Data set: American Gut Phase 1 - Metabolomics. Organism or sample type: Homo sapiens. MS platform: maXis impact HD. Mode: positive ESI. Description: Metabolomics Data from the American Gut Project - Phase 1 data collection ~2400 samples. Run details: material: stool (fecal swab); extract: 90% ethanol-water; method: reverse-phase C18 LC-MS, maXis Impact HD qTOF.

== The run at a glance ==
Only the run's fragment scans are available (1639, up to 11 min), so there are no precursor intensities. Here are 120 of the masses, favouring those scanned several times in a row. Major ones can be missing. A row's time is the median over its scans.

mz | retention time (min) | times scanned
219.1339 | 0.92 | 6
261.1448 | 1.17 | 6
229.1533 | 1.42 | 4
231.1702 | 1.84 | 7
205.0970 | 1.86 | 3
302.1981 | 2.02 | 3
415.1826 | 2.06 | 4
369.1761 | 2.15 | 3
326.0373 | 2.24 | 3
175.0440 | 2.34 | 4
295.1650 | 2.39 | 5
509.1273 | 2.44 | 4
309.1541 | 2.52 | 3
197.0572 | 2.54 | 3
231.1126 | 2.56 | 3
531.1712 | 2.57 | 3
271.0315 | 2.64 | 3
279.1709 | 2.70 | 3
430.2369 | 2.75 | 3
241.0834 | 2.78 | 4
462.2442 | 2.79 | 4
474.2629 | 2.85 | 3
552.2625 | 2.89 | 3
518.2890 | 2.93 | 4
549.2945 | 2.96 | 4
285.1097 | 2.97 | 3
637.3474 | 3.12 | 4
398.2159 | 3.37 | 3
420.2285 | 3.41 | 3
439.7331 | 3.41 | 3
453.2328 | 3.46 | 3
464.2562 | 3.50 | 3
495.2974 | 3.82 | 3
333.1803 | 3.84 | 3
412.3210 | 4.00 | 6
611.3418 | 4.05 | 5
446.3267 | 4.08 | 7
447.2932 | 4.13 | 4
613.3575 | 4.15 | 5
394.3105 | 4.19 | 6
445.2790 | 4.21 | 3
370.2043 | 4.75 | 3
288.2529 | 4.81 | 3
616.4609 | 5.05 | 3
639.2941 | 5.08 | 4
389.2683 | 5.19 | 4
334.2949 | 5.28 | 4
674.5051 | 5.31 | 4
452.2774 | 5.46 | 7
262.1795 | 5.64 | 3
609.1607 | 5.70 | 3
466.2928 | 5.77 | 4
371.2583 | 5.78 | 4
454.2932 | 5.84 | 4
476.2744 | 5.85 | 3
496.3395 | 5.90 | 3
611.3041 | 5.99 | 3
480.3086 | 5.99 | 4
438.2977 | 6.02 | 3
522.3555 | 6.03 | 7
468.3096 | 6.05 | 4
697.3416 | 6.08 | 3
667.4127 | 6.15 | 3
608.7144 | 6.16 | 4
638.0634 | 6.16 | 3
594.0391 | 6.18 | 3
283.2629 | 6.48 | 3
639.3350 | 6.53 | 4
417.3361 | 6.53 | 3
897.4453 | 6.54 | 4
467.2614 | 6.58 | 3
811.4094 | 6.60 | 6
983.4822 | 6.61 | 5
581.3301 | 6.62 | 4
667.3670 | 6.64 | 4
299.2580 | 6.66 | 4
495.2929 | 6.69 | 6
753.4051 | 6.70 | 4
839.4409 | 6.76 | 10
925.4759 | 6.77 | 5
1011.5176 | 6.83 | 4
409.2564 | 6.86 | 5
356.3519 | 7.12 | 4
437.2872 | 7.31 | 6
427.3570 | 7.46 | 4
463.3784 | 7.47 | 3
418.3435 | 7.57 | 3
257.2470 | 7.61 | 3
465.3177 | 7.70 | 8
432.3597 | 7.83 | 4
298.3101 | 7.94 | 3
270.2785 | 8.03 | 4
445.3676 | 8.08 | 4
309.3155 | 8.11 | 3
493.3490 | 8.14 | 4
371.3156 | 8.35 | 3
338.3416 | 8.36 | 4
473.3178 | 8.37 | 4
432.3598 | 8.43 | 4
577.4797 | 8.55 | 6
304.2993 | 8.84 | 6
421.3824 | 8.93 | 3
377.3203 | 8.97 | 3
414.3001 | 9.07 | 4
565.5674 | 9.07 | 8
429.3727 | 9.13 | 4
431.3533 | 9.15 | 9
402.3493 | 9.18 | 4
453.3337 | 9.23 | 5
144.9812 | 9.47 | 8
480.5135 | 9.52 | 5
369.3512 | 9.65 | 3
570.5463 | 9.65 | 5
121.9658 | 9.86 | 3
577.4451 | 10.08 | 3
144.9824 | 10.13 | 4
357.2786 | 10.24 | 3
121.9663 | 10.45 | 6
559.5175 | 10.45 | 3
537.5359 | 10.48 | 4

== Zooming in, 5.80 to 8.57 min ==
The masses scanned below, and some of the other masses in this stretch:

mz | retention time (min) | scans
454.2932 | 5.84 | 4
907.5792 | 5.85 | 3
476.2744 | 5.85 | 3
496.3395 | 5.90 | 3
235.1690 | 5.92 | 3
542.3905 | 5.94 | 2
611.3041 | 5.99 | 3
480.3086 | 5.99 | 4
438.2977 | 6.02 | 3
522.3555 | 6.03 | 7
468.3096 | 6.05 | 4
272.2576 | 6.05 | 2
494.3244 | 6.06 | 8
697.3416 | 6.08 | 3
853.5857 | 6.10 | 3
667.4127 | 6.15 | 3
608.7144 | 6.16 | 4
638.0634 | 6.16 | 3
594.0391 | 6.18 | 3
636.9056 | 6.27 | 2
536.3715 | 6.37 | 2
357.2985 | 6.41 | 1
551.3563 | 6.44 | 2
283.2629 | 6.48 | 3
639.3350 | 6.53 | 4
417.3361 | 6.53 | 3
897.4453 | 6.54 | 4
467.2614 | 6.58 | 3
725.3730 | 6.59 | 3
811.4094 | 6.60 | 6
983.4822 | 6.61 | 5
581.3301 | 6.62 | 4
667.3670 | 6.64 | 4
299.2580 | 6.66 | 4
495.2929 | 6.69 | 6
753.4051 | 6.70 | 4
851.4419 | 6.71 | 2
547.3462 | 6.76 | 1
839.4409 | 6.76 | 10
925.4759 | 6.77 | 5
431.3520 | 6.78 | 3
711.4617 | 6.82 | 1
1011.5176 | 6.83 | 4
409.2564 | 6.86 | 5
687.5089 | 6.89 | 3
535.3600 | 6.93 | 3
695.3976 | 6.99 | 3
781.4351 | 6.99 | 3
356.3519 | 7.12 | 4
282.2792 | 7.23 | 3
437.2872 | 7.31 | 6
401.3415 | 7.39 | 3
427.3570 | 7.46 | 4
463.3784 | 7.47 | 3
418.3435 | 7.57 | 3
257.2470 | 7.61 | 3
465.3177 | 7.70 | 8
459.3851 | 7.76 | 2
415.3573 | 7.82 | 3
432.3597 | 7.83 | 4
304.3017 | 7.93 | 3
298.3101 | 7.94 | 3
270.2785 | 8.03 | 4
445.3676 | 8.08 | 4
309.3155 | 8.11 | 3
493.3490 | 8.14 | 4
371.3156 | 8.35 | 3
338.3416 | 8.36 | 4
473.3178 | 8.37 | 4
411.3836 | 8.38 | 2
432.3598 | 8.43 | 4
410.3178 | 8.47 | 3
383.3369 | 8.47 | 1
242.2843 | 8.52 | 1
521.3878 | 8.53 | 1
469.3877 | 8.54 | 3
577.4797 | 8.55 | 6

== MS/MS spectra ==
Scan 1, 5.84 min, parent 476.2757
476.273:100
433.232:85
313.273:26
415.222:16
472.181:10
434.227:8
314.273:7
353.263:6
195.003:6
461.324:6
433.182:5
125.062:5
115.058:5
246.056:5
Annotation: Likely the lipid LPE 16:0 (C21H44NO7P, [M+Na]+).
Annotated peaks:
- 195.003 C3H9NaO6P+
- 313.273 C19H37O3+
- 433.232 C19H39NaO7P+
- 434.227 C18H38NNaO7P+
- 476.273 precursor

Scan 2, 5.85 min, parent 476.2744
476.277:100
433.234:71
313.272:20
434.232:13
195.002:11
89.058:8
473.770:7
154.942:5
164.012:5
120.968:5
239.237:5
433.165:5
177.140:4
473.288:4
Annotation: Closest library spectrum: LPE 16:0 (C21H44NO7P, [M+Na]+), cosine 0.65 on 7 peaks; too weak to name it. No formula scored well.

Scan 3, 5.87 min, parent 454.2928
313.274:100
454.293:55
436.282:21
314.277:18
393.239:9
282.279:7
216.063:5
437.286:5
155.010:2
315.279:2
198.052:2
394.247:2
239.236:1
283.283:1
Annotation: Comes out with scan 1, and the two masses fit one molecule, C21H44NO7P, as [M+Na]+ there and [M+H]+ here. Level 3: LPE 16:0 | C21H44NO7P | [M+H]+.
Annotated peaks:
- 216.063 C5H15NO6P+
- 282.279 C18H36NO+
- 313.274 C19H37O3+
- 393.239 C19H38O6P+
- 436.282 C21H43NO6P+
- 454.293 precursor

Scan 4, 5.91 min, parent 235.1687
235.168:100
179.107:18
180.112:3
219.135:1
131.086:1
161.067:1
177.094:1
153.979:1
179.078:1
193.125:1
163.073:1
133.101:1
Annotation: Tentatively 3,5-Ditert-butyl-4-hydroxybenzaldehyde, CC(C)(C)c1cc(C=O)cc(C(C)(C)C)c1O (C15H22O2, [M+H]+). A better scan would help confirm this.
Annotated peaks:
- 179.107 C11H15O2+
- 235.168 precursor
Structure candidates for C15H22O2 [M+H]+, most likely first:
- 3,5-Ditert-butyl-4-hydroxybenzaldehyde, CC(C)(C)c1cc(C=O)cc(C(C)(C)C)c1O: 68%
- 3,5-Di-tert-butylsalicylaldehyde, CC(C)(C)c1cc(C=O)c(O)c(C(C)(C)C)c1: 17%
- not listed: 15%

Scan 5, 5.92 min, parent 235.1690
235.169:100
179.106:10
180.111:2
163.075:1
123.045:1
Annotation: Likely 3,5-Ditert-butyl-4-hydroxybenzaldehyde, CC(C)(C)c1cc(C=O)cc(C(C)(C)C)c1O or a close isomer (C15H22O2, [M+H]+).
Annotated peaks:
- 163.075 C10H11O2+
- 179.106 C11H15O2+
- 235.169 precursor
Structure candidates for C15H22O2 [M+H]+, most likely first:
- 3,5-Ditert-butyl-4-hydroxybenzaldehyde, CC(C)(C)c1cc(C=O)cc(C(C)(C)C)c1O: 46%
- 3,5-Di-tert-butylsalicylaldehyde, CC(C)(C)c1cc(C=O)c(O)c(C(C)(C)C)c1: 5%
- not listed: 49%

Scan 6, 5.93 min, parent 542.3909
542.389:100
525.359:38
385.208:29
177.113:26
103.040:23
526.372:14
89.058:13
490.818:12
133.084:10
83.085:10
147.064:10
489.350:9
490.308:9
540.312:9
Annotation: Ion formula probably C26H56NO10+. A better scan would help confirm this.

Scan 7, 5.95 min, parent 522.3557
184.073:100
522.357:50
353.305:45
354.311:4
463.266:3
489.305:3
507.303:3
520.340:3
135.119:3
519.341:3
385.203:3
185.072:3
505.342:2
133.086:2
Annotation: Ion formula probably C26H53NO7P+. Likely class: Glycerophospholipids.
Annotated peaks:
- 184.073 C5H15NO4P+
- 353.305 C22H41O3+
- 522.357 precursor

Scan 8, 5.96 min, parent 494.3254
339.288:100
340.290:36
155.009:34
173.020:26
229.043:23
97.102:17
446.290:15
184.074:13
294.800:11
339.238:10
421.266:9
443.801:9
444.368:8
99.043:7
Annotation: Ion formula probably C24H49NO7P+. A better scan would help confirm this.
Annotated peaks:
- 99.043 C5H7O2+
- 155.009 C3H8O5P+
- 173.020 C3H10O6P+
- 339.288 C21H39O3+

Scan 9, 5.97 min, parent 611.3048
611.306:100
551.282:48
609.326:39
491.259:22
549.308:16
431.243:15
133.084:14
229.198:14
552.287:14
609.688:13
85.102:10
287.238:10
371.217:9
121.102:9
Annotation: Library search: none. No formula scored well. Losses from the precursor: C2H4O2 to 551.282.

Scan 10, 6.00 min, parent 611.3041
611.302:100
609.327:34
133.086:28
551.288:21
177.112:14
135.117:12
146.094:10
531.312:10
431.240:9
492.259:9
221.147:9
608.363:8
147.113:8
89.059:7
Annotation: Ion formula probably C29H48NaO12+. A better scan would help confirm this.

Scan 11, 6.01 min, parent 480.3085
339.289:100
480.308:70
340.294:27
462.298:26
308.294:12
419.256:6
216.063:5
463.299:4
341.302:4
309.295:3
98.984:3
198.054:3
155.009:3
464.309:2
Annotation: Lipid: LPE 18:1 (C23H46NO7P, [M+H]+).
Annotated peaks:
- 216.063 C5H15NO6P+
- 308.294 C20H38NO+
- 339.289 C21H39O3+
- 419.256 C21H40O6P+
- 480.308 precursor

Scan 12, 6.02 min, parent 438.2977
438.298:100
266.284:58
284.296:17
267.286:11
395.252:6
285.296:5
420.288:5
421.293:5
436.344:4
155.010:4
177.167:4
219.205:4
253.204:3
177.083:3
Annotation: Tentatively the lipid LPE O-16:1 (C21H44NO6P, [M+H]+).
Annotated peaks:
- 155.010 C3H8O5P+
- 266.284 C18H36N+
- 438.298 precursor

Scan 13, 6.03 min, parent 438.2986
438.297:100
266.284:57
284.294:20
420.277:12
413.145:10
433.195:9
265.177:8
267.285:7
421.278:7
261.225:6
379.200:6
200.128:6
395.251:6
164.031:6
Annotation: Ion formula probably C21H45NO6P+.

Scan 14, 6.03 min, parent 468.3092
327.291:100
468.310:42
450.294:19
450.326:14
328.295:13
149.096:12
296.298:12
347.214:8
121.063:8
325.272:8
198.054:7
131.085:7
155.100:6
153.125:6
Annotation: The ion is C22H47NO7P+.

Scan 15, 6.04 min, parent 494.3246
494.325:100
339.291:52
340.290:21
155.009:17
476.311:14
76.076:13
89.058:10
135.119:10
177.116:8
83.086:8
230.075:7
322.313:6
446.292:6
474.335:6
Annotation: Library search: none. No formula scored well. Losses from the precursor: H2O to 476.311. Fragments with one fitting formula: 83.086 C6H11+, 76.076 C3H10NO+.

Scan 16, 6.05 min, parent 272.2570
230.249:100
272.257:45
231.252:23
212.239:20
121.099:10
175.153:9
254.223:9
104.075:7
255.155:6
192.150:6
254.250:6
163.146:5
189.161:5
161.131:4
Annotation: The ion is C16H34NO2+. A better scan would help confirm this.

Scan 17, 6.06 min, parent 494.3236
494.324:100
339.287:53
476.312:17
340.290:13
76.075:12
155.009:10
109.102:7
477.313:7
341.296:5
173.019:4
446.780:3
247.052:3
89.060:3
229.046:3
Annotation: Ion formula probably C24H49NO7P+.
Annotated peaks:
- 229.046 C6H14O7P+
- 339.287 C21H39O3+
- 476.312 C24H47NO6P+
- 494.324 precursor

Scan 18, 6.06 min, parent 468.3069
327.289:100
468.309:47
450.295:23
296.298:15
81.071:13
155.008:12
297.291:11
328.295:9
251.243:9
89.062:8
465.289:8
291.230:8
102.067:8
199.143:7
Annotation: LPE 17:0, C22H46NO7P, [M+H]+; lysophosphatidylethanolamine by its class-specific fragments.
Annotated peaks:
- 291.230 C19H31O2+
- 327.289 C20H39O3+
- 450.295 C22H45NO6P+
- 468.309 precursor

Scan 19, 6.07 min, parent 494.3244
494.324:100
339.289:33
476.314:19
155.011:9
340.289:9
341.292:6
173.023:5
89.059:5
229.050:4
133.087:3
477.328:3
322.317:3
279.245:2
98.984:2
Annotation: Tentatively the lipid LPA 21:2 (C24H45O7P, [M+NH4]+). A better scan would help confirm this.
Annotated peaks:
- 98.984 H4O4P+
- 339.289 C21H39O3+
- 494.324 precursor

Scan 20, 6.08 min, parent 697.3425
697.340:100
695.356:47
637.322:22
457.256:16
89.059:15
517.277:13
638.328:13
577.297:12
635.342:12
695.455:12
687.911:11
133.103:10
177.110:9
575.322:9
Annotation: Ion formula probably C33H54NaO14+. A better scan would help confirm this.

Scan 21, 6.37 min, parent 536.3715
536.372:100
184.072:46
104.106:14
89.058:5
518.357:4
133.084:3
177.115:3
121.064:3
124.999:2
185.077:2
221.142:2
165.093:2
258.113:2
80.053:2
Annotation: [M+H]+ of LPC 19:1, C27H54NO7P (rule-based lipid annotation).
Annotated peaks:
- 104.106 C5H14NO+
- 121.064 C8H9O+
- 124.999 C2H6O4P+
- 184.072 C5H15NO4P+
- 518.357 C27H53NO6P+
- 536.372 precursor

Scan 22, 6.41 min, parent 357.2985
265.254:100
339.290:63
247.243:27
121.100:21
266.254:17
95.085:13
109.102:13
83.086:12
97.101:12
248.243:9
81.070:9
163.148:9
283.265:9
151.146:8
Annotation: Ion formula probably C21H41O4+. A better scan would help confirm this.

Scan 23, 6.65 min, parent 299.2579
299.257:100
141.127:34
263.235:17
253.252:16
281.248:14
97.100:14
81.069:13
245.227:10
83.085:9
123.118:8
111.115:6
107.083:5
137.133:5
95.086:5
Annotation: The ion is C18H35O3+. Likely class: Fatty Acyls.
Annotated peaks:
- 81.069 C6H9+
- 83.085 C6H11+
- 95.086 C7H11+
- 97.100 C7H13+
- 111.115 C8H15+
- 137.133 C10H17+
- 141.127 C9H17O+
- 253.252 C17H33O+
- 263.235 C18H31O+
- 281.248 C18H33O2+
- 299.257 precursor

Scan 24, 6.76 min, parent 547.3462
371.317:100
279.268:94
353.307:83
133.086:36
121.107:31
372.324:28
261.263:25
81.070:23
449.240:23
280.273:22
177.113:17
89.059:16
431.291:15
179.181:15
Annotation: Ion formula probably C28H51O10+. A better scan would help confirm this.

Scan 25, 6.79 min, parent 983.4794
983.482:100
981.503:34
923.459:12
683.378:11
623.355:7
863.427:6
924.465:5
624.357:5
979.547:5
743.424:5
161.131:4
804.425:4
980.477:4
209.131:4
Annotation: Ion formula probably C47H76NaO20+. A better scan would help confirm this.

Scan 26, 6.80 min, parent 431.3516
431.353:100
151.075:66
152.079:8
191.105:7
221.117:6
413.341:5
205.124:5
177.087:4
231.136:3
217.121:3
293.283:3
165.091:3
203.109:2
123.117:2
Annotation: The ion is C28H47O3+. Likely class: Prenol lipids.
Annotated peaks:
- 151.075 C9H11O2+
- 165.091 C10H13O2+
- 191.105 C12H15O2+
- 217.121 C14H17O2+
- 221.117 C13H17O3+
- 231.136 C15H19O2+
- 293.283 C20H37O+
- 413.341 C28H45O2+
- 431.353 precursor

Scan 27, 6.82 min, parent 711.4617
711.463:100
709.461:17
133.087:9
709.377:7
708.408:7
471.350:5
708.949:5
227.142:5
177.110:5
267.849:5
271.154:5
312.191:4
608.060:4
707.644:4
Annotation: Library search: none. No formula scored well.

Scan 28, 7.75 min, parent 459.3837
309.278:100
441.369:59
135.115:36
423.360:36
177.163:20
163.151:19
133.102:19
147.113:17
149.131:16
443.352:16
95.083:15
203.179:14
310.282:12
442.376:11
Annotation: The ion is C30H51O3+.
Annotated peaks:
- 149.131 C11H17+
- 177.163 C13H21+
- 203.179 C15H23+
- 309.278 C20H37O2+
- 423.360 C30H47O+
- 441.369 C30H49O2+
Structure candidates for C30H50O3 [M+H]+, most likely first:
- Dihydroniloticin, CC(CC(O)C1OC1(C)C)C1CCC2(C)C3=CCC4C(C)(C)C(O)CCC4(C)C3CCC12C: 20%
- Protoprimulagenin A, CC1(C)CCC23COC4(CCC5C6(C)CCC(O)C(C)(C)C6CCC5(C)C4(C)CC2O)C3C1: 12%
- Heliantriol C, CC1=CC(O)C2(C)C(O)CC3(C)C(CCC4C5(C)CCC(O)C(C)(C)C5CCC43C)C2C1C: 5%
- not listed: 63%

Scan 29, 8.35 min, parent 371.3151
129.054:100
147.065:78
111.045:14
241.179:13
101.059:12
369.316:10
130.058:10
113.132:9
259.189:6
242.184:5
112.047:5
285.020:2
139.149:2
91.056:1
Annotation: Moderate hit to Di(2-ethylhexyl) adipate, CCCCC(CC)COC(=O)CCCCC(=O)OCC(CC)CCCC; C22H42O4 as [M+H]+. The formula is firmer than the structure. Class: Fatty Acyls.
Annotated peaks:
- 101.059 C5H9O2+
- 129.054 C6H9O3+
- 147.065 C6H11O4+
- 241.179 C14H25O3+
- 259.189 C14H27O4+

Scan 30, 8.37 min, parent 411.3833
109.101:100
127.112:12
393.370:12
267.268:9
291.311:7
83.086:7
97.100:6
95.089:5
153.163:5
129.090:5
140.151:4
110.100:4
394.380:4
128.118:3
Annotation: The ion is C26H51O3+. Likely class: Fatty Acyls.
Annotated peaks:
- 83.086 C6H11+
- 97.100 C7H13+
- 109.101 C8H13+
- 127.112 C8H15O+
- 129.090 C7H13O2+
- 153.163 C11H21+
- 267.268 C18H35O+
- 393.370 C26H49O2+

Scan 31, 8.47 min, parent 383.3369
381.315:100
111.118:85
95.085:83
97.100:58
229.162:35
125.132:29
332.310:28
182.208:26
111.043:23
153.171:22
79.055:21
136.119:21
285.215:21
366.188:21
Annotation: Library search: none. No formula scored well. Fragments with one fitting formula: 125.132 C9H17+, 95.085 C7H11+.

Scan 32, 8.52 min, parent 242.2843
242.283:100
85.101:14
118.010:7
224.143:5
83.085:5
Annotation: The ion is C16H36N+. Likely class: Organonitrogen compounds.
Annotated peaks:
- 83.085 C6H11+
- 85.101 C6H13+
- 242.283 precursor

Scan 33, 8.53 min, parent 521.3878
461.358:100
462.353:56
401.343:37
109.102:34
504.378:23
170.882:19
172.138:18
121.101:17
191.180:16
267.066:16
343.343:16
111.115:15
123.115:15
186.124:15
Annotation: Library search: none. No formula scored well. Fragments with one fitting formula: 121.101 C9H13+.

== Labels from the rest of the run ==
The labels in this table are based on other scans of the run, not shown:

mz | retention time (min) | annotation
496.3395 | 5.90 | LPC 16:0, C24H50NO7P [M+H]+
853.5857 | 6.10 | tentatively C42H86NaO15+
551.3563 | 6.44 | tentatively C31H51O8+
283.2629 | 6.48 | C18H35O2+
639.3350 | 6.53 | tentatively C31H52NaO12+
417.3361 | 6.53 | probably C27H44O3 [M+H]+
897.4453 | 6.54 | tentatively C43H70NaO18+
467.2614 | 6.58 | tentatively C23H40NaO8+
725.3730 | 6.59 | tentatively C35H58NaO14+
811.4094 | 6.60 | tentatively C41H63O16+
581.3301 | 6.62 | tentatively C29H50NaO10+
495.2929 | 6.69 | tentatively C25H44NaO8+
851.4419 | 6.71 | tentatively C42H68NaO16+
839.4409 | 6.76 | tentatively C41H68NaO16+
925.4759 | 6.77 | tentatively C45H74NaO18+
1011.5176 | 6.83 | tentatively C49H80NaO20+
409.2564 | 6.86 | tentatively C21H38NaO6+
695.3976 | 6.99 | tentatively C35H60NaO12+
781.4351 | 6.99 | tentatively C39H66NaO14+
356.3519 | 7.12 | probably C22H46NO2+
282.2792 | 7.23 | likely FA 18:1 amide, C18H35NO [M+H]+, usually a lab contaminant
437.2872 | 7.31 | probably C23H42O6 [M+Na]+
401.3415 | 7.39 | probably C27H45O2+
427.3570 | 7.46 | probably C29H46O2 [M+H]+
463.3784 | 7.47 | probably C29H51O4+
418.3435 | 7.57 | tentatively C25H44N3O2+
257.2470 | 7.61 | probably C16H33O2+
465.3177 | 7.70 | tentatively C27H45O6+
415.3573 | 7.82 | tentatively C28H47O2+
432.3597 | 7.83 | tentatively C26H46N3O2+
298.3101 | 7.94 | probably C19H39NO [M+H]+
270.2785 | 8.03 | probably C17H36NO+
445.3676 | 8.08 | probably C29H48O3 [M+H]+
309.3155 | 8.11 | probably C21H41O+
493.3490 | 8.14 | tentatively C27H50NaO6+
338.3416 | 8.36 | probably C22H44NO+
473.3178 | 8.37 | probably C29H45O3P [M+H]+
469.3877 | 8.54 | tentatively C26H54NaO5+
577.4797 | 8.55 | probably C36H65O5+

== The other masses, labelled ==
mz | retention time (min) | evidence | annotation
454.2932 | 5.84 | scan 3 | LPE 16:0, C21H44NO7P [M+H]+
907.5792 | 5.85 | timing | probably [2M+H]+ of the molecule that gives 454.2932 (LPE 16:0)
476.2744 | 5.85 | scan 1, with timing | probably [M+Na]+ of the molecule that gives 454.2932 (LPE 16:0)
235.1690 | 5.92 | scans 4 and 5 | likely 3,5-Ditert-butyl-4-hydroxybenzaldehyde or an isomer, C15H22O2 [M+H]+, usually a lab contaminant
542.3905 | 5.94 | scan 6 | tentatively C26H56NO10+
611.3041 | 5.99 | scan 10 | tentatively C29H48NaO12+
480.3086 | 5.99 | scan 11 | LPE 18:1, C23H46NO7P [M+H]+
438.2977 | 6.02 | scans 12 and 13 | tentatively LPE O-16:1, C21H44NO6P [M+H]+
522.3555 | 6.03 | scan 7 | tentatively C26H53NO7P+
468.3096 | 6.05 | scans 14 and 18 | LPE 17:0, C22H46NO7P [M+H]+
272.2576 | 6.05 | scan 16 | probably C16H34NO2+
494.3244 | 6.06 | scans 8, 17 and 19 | tentatively LPA 21:2, C24H45O7P [M+NH4]+
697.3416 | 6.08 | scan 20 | tentatively C33H54NaO14+
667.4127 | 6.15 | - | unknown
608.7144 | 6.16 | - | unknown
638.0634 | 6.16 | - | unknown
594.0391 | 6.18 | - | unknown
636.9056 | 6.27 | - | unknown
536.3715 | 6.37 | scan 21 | LPC 19:1, C27H54NO7P [M+H]+
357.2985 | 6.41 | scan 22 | tentatively C21H41O4+
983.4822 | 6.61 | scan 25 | tentatively C47H76NaO20+
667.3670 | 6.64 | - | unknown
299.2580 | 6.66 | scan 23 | C18H35O3+
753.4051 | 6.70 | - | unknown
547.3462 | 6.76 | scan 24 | tentatively C28H51O10+
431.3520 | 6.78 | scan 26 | C28H47O3+
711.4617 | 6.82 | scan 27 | unknown
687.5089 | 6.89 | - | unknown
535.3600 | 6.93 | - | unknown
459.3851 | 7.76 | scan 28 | C30H51O3+
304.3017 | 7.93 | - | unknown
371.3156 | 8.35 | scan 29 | tentatively Di(2-ethylhexyl) adipate or an isomer, C22H42O4 [M+H]+, usually a lab contaminant
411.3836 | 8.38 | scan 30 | C26H51O3+
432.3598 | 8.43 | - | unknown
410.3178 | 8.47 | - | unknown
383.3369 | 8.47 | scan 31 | unknown
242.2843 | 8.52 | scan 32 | C16H36N+
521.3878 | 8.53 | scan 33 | unknown

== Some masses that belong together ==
- At 5.84 min, 3 masses probably come from one molecule, LPE 16:0 (C21H44NO7P): 454.2932 [M+H]+, 476.2744 [M+Na]+ and 907.5792 [2M+H]+.